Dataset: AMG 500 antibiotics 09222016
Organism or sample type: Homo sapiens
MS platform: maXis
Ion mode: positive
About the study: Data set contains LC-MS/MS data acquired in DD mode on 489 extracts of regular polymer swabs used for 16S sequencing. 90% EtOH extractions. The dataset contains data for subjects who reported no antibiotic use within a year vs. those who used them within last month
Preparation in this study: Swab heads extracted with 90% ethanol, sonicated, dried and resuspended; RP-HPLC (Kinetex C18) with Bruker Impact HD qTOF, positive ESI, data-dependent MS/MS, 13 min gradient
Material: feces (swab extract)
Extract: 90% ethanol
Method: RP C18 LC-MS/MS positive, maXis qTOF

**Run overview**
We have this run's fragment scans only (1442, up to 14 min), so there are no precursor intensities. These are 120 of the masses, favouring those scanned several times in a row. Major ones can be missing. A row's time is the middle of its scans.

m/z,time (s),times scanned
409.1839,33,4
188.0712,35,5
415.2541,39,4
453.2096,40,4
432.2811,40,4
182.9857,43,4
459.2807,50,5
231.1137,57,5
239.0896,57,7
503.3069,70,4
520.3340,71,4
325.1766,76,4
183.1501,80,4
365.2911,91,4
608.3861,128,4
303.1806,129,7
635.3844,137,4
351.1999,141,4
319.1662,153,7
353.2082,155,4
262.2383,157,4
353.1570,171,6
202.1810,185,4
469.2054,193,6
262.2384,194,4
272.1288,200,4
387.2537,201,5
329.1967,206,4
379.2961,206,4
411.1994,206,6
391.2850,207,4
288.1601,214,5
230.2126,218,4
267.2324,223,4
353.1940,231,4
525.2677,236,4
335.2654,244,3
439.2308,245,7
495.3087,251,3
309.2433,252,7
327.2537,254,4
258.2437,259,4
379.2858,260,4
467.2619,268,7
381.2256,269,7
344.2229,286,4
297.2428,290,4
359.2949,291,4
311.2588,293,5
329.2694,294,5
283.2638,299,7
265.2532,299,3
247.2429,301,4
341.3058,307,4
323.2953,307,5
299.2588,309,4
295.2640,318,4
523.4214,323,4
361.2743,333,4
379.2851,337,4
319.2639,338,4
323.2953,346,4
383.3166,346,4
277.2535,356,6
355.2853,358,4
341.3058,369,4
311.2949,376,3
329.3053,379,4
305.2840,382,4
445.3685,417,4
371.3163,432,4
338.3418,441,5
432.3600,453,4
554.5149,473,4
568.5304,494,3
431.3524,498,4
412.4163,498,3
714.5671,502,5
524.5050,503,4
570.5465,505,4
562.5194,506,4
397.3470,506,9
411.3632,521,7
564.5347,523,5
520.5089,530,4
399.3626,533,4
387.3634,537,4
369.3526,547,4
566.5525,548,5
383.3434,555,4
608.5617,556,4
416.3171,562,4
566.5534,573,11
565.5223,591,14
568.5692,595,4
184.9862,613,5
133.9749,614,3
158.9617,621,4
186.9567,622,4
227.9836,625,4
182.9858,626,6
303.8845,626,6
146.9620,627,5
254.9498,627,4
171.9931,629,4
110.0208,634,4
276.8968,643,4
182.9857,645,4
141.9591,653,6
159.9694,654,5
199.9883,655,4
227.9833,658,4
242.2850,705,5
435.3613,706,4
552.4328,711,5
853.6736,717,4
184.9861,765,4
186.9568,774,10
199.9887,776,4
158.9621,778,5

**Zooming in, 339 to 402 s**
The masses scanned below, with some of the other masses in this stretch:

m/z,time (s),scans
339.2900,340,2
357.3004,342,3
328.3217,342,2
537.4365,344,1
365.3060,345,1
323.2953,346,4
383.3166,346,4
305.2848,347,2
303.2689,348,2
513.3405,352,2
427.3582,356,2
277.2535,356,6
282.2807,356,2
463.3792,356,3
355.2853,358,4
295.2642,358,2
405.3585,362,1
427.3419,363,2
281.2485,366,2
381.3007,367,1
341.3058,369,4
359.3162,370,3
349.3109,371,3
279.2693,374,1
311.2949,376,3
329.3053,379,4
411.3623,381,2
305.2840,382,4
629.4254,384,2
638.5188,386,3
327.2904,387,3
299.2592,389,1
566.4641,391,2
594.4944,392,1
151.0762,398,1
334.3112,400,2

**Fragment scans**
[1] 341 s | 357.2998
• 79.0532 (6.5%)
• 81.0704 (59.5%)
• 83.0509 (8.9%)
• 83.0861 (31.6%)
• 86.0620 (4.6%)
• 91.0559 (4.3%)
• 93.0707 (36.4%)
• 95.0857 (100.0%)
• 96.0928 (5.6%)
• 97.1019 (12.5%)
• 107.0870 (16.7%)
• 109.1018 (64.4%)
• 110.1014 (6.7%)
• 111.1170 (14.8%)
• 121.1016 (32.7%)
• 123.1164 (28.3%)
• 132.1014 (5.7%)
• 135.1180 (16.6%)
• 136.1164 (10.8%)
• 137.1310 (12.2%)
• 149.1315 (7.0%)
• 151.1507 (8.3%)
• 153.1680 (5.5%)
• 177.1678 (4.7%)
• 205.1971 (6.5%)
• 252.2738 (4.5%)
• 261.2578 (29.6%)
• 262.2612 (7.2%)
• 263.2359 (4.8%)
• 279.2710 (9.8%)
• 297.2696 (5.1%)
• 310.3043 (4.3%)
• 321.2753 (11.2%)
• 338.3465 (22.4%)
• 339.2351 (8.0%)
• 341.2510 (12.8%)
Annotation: Likely formula C21H40O4 ([M+H]+, ion C21H41O4+).
Fragment ions: m/z 81.0704 C6H9+ | m/z 83.0861 C6H11+ | m/z 93.0707 C7H9+ | m/z 95.0857 C7H11+ | m/z 97.1019 C7H13+ | m/z 109.1018 C8H13+ | m/z 111.1170 C8H15+ | m/z 121.1016 C9H13+ | m/z 123.1164 C9H15+ | m/z 135.1180 C10H15+ | m/z 261.2578 C19H33+

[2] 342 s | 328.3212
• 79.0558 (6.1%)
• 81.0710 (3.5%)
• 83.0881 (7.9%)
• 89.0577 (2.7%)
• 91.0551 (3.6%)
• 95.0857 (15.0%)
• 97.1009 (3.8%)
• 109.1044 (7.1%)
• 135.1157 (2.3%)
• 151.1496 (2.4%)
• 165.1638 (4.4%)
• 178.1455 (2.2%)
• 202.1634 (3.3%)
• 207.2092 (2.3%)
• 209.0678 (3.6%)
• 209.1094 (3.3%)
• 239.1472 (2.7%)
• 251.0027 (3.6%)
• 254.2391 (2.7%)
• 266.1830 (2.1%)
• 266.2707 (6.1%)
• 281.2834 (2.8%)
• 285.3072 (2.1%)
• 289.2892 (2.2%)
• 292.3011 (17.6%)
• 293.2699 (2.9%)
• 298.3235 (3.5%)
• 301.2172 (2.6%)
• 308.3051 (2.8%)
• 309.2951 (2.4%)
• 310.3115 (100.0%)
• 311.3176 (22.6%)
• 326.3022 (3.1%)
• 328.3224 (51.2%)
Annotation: Likely formula C20H41NO2 ([M+H]+, ion C20H42NO2+).
Fragment ions: m/z 95.0857 C7H11+ | m/z 165.1638 C12H21+ | m/z 292.3011 C20H38N+ (2 H2O lost) | m/z 310.3115 C20H40NO+ (H2O lost) | m/z 328.3224 precursor

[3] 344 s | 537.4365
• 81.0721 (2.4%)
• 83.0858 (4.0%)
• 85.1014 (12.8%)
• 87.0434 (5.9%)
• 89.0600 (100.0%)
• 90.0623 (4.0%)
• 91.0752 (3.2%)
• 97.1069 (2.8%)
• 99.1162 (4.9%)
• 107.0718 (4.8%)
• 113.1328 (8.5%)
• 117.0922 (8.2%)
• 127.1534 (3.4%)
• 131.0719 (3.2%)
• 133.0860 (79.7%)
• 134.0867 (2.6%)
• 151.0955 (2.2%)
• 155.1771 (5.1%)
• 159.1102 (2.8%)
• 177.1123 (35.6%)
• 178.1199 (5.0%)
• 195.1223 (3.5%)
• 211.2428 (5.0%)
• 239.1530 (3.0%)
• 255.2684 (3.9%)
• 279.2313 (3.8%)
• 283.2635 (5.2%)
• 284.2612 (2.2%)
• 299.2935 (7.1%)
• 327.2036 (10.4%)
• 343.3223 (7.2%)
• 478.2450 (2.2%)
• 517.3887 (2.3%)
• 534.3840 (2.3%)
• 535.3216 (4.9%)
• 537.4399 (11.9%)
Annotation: Likely formula C29H60O8 ([M+H]+, ion C29H61O8+). Likely class: Organooxygen compounds.
Fragment ions: m/z 83.0858 C6H11+ | m/z 85.1014 C6H13+ | m/z 87.0434 C4H7O2+ | m/z 99.1162 C7H15+ | m/z 113.1328 C8H17+ | m/z 117.0922 C6H13O2+ | m/z 211.2428 C15H31+ | m/z 283.2635 C18H35O2+ | m/z 299.2935 C19H39O2+ | m/z 327.2036 C14H31O8+ | m/z 343.3223 C21H43O3+ | m/z 537.4399 precursor
Candidates for C29H60O8 [M+H]+, with the chance of each: 37% CCCCCCCCCCCCCCCOCCOCCOCCOCCOCCOCCOCCO | 3% CC(C)CCCC(C)CCCC(C)CCOCCOCCOCCOCCOCCOCCOCCO | 60% none of these

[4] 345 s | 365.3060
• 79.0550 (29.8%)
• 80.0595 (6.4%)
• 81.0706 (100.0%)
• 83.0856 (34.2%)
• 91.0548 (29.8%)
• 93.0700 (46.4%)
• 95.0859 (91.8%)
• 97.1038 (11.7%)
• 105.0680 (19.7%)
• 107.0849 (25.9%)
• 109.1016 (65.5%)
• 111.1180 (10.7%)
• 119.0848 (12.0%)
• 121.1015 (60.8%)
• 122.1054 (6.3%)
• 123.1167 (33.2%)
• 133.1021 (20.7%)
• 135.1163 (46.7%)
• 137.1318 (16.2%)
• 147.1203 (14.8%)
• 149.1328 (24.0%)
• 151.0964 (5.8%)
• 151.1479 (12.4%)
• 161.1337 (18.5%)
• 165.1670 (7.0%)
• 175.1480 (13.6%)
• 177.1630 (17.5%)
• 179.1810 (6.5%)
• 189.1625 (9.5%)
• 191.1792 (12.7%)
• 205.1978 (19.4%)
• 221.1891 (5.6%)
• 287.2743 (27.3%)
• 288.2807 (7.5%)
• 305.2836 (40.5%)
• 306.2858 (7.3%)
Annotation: The ion is C23H41O3+.
Fragment ions: m/z 79.0550 C6H7+ | m/z 81.0706 C6H9+ | m/z 83.0856 C6H11+ | m/z 91.0548 C7H7+ | m/z 93.0700 C7H9+ | m/z 95.0859 C7H11+ | m/z 107.0849 C8H11+ | m/z 109.1016 C8H13+ | m/z 111.1180 C8H15+ | m/z 121.1015 C9H13+ | m/z 123.1167 C9H15+ | m/z 133.1021 C10H13+ | m/z 135.1163 C10H15+ | m/z 149.1328 C11H17+ | m/z 151.1479 C11H19+ | m/z 161.1337 C12H17+ | m/z 175.1480 C13H19+ | m/z 179.1810 C13H23+ | m/z 191.1792 C14H23+ | m/z 287.2743 C21H35+ (C2H6O3 lost) | m/z 305.2836 C21H37O+ (C2H4O2 lost)

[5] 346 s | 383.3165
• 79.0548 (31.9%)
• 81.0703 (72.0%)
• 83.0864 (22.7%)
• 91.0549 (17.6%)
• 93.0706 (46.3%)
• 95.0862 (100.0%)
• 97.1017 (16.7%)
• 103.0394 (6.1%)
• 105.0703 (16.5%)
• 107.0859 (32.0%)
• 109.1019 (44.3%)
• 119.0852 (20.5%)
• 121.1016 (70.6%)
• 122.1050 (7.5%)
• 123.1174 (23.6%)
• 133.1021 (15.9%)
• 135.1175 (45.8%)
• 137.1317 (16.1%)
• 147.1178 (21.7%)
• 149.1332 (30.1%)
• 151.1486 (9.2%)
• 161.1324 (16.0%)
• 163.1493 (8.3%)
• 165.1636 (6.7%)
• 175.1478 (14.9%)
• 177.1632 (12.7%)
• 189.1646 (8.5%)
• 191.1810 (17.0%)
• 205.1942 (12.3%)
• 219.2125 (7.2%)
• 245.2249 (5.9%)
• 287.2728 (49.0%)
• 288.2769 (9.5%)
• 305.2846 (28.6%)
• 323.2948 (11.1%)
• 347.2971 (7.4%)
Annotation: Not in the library, but it fragments like Avocadene 2-acetate (C=CCCCCCCCCCCCC(O)CC(CO)OC(C)=O) offset by +54.0470 = +C4H6. (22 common, 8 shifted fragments) That gives C23H42O4 ([M+H]+). The scaffold is a hypothesis.
Fragment ions: m/z 79.0548 C6H7+ | m/z 81.0703 C6H9+ | m/z 83.0864 C6H11+ | m/z 91.0549 C7H7+ | m/z 93.0706 C7H9+ | m/z 95.0862 C7H11+ | m/z 97.1017 C7H13+ | m/z 103.0394 C4H7O3+ | m/z 105.0703 C8H9+ | m/z 107.0859 C8H11+ | m/z 109.1019 C8H13+ | m/z 121.1016 C9H13+ | m/z 123.1174 C9H15+ | m/z 133.1021 C10H13+ | m/z 135.1175 C10H15+ | m/z 147.1178 C11H15+ | m/z 149.1332 C11H17+ | m/z 151.1486 C11H19+ | m/z 161.1324 C12H17+ | m/z 163.1493 C12H19+ | m/z 165.1636 C12H21+ | m/z 175.1478 C13H19+ | m/z 177.1632 C13H21+ | m/z 189.1646 C14H21+ | m/z 191.1810 C14H23+ | m/z 287.2728 C21H35+ | m/z 305.2846 C21H37O+ (C2H6O3 lost) | m/z 323.2948 C21H39O2+ (C2H4O2 lost)

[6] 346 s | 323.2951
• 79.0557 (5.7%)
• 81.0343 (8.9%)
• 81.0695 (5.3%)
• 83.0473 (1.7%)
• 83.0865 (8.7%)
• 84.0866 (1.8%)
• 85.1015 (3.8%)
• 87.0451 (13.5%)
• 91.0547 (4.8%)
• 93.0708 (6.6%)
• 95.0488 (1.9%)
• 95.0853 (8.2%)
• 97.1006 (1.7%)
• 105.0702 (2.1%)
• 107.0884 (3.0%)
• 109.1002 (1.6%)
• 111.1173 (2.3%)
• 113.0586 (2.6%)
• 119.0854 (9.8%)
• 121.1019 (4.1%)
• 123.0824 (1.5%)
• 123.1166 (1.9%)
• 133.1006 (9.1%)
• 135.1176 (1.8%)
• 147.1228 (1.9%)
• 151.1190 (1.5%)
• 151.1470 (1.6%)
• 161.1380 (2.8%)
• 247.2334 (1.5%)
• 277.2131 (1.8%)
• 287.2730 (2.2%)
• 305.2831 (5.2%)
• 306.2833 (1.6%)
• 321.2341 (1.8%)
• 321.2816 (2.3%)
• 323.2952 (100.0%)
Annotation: The ion is C21H39O2+.
Fragment ions: m/z 81.0343 C5H5O+ | m/z 81.0695 C6H9+ | m/z 83.0865 C6H11+ | m/z 85.1015 C6H13+ | m/z 87.0451 C4H7O2+ | m/z 91.0547 C7H7+ | m/z 93.0708 C7H9+ | m/z 95.0488 C6H7O+ | m/z 95.0853 C7H11+ | m/z 97.1006 C7H13+ | m/z 105.0702 C8H9+ | m/z 111.1173 C8H15+ | m/z 119.0854 C9H11+ | m/z 121.1019 C9H13+ | m/z 123.1166 C9H15+ | m/z 133.1006 C10H13+ | m/z 135.1176 C10H15+ | m/z 287.2730 C21H35+ (2 H2O lost) | m/z 305.2831 C21H37O+ (H2O lost) | m/z 323.2952 precursor

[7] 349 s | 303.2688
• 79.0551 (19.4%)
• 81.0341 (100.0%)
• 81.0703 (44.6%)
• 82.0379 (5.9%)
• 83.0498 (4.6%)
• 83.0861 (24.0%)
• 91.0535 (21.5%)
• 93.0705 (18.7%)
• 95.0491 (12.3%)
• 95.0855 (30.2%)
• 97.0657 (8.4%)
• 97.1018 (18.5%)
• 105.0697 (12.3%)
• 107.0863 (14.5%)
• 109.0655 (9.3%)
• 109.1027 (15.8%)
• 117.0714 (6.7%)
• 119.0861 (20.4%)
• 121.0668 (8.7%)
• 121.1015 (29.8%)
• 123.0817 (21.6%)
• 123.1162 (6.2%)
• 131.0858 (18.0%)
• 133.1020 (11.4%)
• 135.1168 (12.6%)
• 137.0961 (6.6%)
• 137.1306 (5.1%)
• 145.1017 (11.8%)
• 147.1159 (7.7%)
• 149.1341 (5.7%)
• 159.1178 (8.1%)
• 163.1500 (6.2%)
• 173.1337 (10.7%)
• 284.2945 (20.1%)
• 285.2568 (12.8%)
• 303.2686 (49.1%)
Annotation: The ion is C21H35O+.
Fragment ions: m/z 79.0551 C6H7+ | m/z 81.0341 C5H5O+ | m/z 81.0703 C6H9+ | m/z 83.0498 C5H7O+ | m/z 83.0861 C6H11+ | m/z 91.0535 C7H7+ | m/z 93.0705 C7H9+ | m/z 95.0491 C6H7O+ | m/z 95.0855 C7H11+ | m/z 97.0657 C6H9O+ | m/z 97.1018 C7H13+ | m/z 105.0697 C8H9+ | m/z 107.0863 C8H11+ | m/z 109.0655 C7H9O+ | m/z 119.0861 C9H11+ | m/z 121.1015 C9H13+ | m/z 123.0817 C8H11O+ | m/z 123.1162 C9H15+ | m/z 131.0858 C10H11+ | m/z 133.1020 C10H13+ | m/z 135.1168 C10H15+ | m/z 137.0961 C9H13O+ | m/z 145.1017 C11H13+ | m/z 159.1178 C12H15+ | m/z 173.1337 C13H17+ | m/z 285.2568 C21H33+ (H2O lost) | m/z 303.2686 precursor
Candidates for C21H34O [M+H]+, with the chance of each: 11% 2-[(8Z,11Z)-heptadeca-8,11-dienyl]furan, CCCCCC=CCC=CCCCCCCCc1ccco1 | 89% none of these

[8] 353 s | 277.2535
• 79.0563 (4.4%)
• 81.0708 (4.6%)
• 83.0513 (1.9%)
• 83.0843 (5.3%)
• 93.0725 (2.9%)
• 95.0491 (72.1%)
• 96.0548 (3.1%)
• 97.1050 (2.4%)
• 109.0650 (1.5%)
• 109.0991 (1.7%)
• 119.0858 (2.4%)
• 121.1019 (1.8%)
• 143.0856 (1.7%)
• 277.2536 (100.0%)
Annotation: The ion is C19H33O+.
Fragment ions: m/z 81.0708 C6H9+ | m/z 95.0491 C6H7O+ | m/z 277.2536 precursor
Candidates for C19H32O [M+H]+, with the chance of each: 11% 2-pentadec-14-enylfuran, C=CCCCCCCCCCCCCCc1ccco1 | 89% none of these

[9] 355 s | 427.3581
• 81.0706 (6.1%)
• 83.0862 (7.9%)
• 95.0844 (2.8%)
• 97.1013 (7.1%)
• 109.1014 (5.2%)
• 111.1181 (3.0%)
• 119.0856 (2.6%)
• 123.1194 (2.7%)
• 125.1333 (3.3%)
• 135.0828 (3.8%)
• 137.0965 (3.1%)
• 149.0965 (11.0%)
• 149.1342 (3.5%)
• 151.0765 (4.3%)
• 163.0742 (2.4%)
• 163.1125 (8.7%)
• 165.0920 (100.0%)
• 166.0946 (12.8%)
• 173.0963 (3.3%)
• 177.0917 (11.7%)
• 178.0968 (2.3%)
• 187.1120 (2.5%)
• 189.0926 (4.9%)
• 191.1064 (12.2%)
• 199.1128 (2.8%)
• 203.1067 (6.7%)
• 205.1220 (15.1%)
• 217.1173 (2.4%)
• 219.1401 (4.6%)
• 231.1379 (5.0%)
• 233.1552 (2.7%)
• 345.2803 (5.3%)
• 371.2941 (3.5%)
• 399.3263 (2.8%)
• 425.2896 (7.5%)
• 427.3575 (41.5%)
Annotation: The ion is C29H47O2+.
Fragment ions: m/z 81.0706 C6H9+ | m/z 83.0862 C6H11+ | m/z 97.1013 C7H13+ | m/z 109.1014 C8H13+ | m/z 149.0965 C10H13O+ | m/z 151.0765 C9H11O2+ | m/z 163.1125 C11H15O+ | m/z 165.0920 C10H13O2+ | m/z 177.0917 C11H13O2+ | m/z 189.0926 C12H13O2+ | m/z 191.1064 C12H15O2+ | m/z 203.1067 C13H15O2+ | m/z 205.1220 C13H17O2+ | m/z 231.1379 C15H19O2+ | m/z 345.2803 C23H37O2+ (C6H10 lost) | m/z 427.3575 precursor
Candidates for C29H46O2 [M+H]+, with the chance of each: 29% CC(C)=CCCC(C)=CCCC(C)CCCC1(C)CCc2c(C)c(O)c(C)c(C)c2O1 | 71% none of these

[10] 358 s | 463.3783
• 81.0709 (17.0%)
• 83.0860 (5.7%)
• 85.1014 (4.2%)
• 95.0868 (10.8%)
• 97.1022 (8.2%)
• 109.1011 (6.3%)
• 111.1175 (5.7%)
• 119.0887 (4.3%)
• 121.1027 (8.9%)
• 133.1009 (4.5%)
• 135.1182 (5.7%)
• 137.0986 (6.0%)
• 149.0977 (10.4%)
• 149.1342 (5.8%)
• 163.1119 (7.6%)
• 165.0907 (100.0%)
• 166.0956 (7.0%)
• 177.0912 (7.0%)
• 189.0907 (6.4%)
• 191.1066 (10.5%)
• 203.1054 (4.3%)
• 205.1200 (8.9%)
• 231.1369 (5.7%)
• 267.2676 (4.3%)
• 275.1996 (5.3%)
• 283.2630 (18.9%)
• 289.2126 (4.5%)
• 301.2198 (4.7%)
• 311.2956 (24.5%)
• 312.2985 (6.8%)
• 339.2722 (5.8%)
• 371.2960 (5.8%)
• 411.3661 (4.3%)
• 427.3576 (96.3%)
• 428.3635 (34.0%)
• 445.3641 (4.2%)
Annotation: Likely formula C29H50O4 ([M+H]+, ion C29H51O4+).
Fragment ions: m/z 81.0709 C6H9+ | m/z 83.0860 C6H11+ | m/z 85.1014 C6H13+ | m/z 97.1022 C7H13+ | m/z 109.1011 C8H13+ | m/z 111.1175 C8H15+ | m/z 133.1009 C10H13+ | m/z 135.1182 C10H15+ | m/z 163.1119 C11H15O+ | m/z 165.0907 C10H13O2+ | m/z 177.0912 C11H13O2+ | m/z 189.0907 C12H13O2+ | m/z 191.1066 C12H15O2+ | m/z 267.2676 C18H35O+ | m/z 275.1996 C18H27O2+ | m/z 283.2630 C18H35O2+ | m/z 311.2956 C20H39O2+ | m/z 427.3576 C29H47O2+ (2 H2O lost)
Candidates for C29H50O4 [M+H]+, with the chance of each: 11% Cc1c(C)c2c(c(C)c1O)CCC(C)(CCCC(C)CCCC(C)(O)CCCC(C)(C)O)O2 | 3% Cc1c(C)c2c(c(C)c1O)CC(OO)C(C)(CCCC(C)CCCC(C)CCCC(C)C)O2 | 86% none of these

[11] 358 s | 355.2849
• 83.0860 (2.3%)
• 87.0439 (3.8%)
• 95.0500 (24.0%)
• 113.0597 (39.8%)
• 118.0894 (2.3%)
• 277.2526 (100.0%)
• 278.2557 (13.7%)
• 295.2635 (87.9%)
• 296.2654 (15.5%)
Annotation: Likely formula C21H38O4 ([M+H]+, ion C21H39O4+).
Fragment ions: m/z 95.0500 C6H7O+ | m/z 113.0597 C6H9O2+ | m/z 277.2526 C19H33O+ (C2H6O3 lost) | m/z 295.2635 C19H35O2+ (C2H4O2 lost)
Candidates for C21H38O4 [M+H]+, with the chance of each: 45% Persenone B, CCCCCCCCCCCCCC=CC(=O)CC(O)COC(C)=O | 3% C=CCCCCCCCC(O)C1CC(OC(C)=O)C(CCCCC)O1 | 52% none of these

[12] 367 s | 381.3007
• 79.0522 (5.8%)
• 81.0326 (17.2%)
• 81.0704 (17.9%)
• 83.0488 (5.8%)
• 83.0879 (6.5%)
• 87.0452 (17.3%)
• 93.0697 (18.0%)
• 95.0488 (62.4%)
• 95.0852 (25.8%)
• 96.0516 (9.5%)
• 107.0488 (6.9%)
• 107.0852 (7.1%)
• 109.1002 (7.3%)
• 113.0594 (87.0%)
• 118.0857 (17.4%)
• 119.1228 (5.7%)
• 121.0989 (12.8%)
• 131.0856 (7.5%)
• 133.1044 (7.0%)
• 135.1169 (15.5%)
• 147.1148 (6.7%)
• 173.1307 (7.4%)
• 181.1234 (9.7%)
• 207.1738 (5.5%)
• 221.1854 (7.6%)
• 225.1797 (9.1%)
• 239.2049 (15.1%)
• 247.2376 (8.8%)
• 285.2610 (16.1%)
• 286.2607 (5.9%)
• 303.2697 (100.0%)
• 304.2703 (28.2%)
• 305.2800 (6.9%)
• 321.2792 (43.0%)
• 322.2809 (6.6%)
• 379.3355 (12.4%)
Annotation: Likely formula C21H42O4 ([M+Na]+, ion C21H42NaO4+). This ion alone may not settle the call.
Fragment ions: m/z 81.0704 C6H9+ | m/z 83.0488 C5H7O+ | m/z 87.0452 C4H7O2+ | m/z 93.0697 C7H9+ | m/z 95.0488 C6H7O+ | m/z 95.0852 C7H11+ | m/z 107.0488 C7H7O+ | m/z 107.0852 C8H11+ | m/z 113.0594 C6H9O2+ | m/z 131.0856 C10H11+ | m/z 135.1169 C10H15+ | m/z 181.1234 C11H17O2+ | m/z 303.2697 C21H35O+

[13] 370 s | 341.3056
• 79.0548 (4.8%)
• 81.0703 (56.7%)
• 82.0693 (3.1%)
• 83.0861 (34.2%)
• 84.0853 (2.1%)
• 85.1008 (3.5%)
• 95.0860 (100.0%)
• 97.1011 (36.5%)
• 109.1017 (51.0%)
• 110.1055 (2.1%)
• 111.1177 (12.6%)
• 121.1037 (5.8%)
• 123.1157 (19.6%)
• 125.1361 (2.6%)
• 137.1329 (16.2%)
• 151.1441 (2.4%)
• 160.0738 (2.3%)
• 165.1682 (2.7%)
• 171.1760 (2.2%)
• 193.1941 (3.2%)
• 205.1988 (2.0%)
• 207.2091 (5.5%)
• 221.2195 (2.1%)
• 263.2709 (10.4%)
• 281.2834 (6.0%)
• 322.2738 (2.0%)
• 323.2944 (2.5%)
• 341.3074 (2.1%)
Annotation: The ion is C21H41O3+.
Fragment ions: m/z 79.0548 C6H7+ | m/z 81.0703 C6H9+ | m/z 83.0861 C6H11+ | m/z 95.0860 C7H11+ | m/z 97.1011 C7H13+ | m/z 109.1017 C8H13+ | m/z 111.1177 C8H15+ | m/z 137.1329 C10H17+ | m/z 281.2834 C19H37O+ (C2H4O2 lost) | m/z 341.3074 precursor

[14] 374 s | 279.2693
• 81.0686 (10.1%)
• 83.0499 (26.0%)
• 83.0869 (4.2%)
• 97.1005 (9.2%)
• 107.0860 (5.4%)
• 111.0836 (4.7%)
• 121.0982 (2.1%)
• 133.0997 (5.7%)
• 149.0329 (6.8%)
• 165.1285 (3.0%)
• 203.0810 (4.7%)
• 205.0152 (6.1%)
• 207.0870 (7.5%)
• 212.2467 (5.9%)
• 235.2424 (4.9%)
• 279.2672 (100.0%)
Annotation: Tentative composition C19H35O+.

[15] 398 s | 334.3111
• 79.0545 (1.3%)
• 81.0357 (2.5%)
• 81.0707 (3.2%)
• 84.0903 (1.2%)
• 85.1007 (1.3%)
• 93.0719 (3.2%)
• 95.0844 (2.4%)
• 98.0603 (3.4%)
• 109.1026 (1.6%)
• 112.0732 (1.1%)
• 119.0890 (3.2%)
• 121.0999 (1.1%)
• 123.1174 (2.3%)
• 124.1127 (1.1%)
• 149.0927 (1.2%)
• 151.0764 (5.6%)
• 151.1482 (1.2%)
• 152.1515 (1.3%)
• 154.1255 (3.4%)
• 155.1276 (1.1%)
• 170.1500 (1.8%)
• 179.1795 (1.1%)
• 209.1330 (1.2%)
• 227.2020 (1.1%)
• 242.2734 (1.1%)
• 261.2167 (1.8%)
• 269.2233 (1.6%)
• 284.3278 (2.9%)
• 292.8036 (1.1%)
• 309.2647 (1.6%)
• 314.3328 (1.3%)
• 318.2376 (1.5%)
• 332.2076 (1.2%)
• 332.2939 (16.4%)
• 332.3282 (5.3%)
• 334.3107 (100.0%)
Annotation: The ion is C22H40NO+. A better scan would help confirm this.

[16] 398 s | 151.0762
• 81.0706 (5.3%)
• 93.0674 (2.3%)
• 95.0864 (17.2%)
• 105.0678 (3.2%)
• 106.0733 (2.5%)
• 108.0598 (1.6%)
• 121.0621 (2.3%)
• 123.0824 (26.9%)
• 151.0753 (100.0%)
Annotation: Tentative composition C9H11O2+. May be an in-source fragment.

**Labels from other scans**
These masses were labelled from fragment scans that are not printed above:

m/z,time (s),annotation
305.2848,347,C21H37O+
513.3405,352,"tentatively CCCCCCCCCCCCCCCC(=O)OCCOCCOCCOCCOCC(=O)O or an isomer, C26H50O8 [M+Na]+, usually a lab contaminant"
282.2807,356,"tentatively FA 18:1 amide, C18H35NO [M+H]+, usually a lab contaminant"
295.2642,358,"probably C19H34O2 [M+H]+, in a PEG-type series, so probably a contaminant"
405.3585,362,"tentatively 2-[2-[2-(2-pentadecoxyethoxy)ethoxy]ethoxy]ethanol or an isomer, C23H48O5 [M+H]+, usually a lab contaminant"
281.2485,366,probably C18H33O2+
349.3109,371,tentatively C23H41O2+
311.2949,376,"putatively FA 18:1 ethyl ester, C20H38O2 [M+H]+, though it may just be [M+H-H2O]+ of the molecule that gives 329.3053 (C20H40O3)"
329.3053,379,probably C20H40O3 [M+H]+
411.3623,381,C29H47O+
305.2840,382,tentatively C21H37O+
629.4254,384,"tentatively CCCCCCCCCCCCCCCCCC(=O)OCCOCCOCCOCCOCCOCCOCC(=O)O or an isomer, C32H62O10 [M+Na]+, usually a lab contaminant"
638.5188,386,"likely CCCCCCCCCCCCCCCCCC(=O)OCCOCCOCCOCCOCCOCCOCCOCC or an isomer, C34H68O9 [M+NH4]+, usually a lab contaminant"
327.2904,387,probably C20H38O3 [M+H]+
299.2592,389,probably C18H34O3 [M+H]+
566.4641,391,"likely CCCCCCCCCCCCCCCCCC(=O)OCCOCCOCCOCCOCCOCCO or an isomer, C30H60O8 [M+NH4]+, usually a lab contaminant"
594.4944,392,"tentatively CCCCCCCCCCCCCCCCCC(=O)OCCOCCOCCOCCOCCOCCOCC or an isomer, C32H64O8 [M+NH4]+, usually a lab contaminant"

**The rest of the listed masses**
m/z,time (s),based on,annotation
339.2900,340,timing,probably [M+H-H2O]+ of the molecule that gives 357.3004 (C21H40O4)
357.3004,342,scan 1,probably C21H40O4 [M+H]+
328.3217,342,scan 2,probably C20H41NO2 [M+H]+
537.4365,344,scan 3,probably C29H60O8 [M+H]+
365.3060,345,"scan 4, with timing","probably [M+H-H2O]+ of the molecule that gives 383.3166 (C23H42O4), in a PEG-type series, so probably a contaminant"
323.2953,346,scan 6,C21H39O2+
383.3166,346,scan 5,"probably C23H42O4 [M+H]+, in a PEG-type series, so probably a contaminant"
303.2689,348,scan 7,C21H35O+
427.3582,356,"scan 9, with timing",probably [M+H-2H2O]+ of the molecule that gives 463.3792 (C29H50O4)
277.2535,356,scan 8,C19H33O+
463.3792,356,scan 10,probably C29H50O4 [M+H]+
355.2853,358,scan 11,probably C21H38O4 [M+H]+
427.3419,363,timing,"probably [M+Na]+ of the molecule that gives 405.3585 (C23H48O5), usually a lab contaminant"
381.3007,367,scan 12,probably C21H42O4 [M+Na]+
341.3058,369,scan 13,C21H41O3+
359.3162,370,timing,probably [M+H]+ of the molecule that gives 381.3007 (C21H42O4)
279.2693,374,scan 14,tentatively C19H35O+
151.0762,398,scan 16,tentatively C9H11O2+
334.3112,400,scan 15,probably C22H40NO+

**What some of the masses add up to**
- At 342 s, 2 masses probably come from one molecule, C21H40O4: 357.3004 [M+H]+ and 339.2900 [M+H-H2O]+.
- At 346 s, 2 masses probably come from one molecule, C23H42O4, in a PEG-type series, so probably a contaminant: 383.3166 [M+H]+ and 365.3060 [M+H-H2O]+.
- At 356 s, 2 masses probably come from one molecule, C29H50O4: 463.3792 [M+H]+ and 427.3582 [M+H-2H2O]+.
- At 362 s, 2 masses probably come from one molecule, tentatively 2-[2-[2-(2-pentadecoxyethoxy)ethoxy]ethoxy]ethanol or an isomer (C23H48O5), usually a lab contaminant: 405.3585 [M+H]+ and 427.3419 [M+Na]+.
- At 367 s, 2 masses probably come from one molecule, C21H42O4: 381.3007 [M+Na]+ and 359.3162 [M+H]+.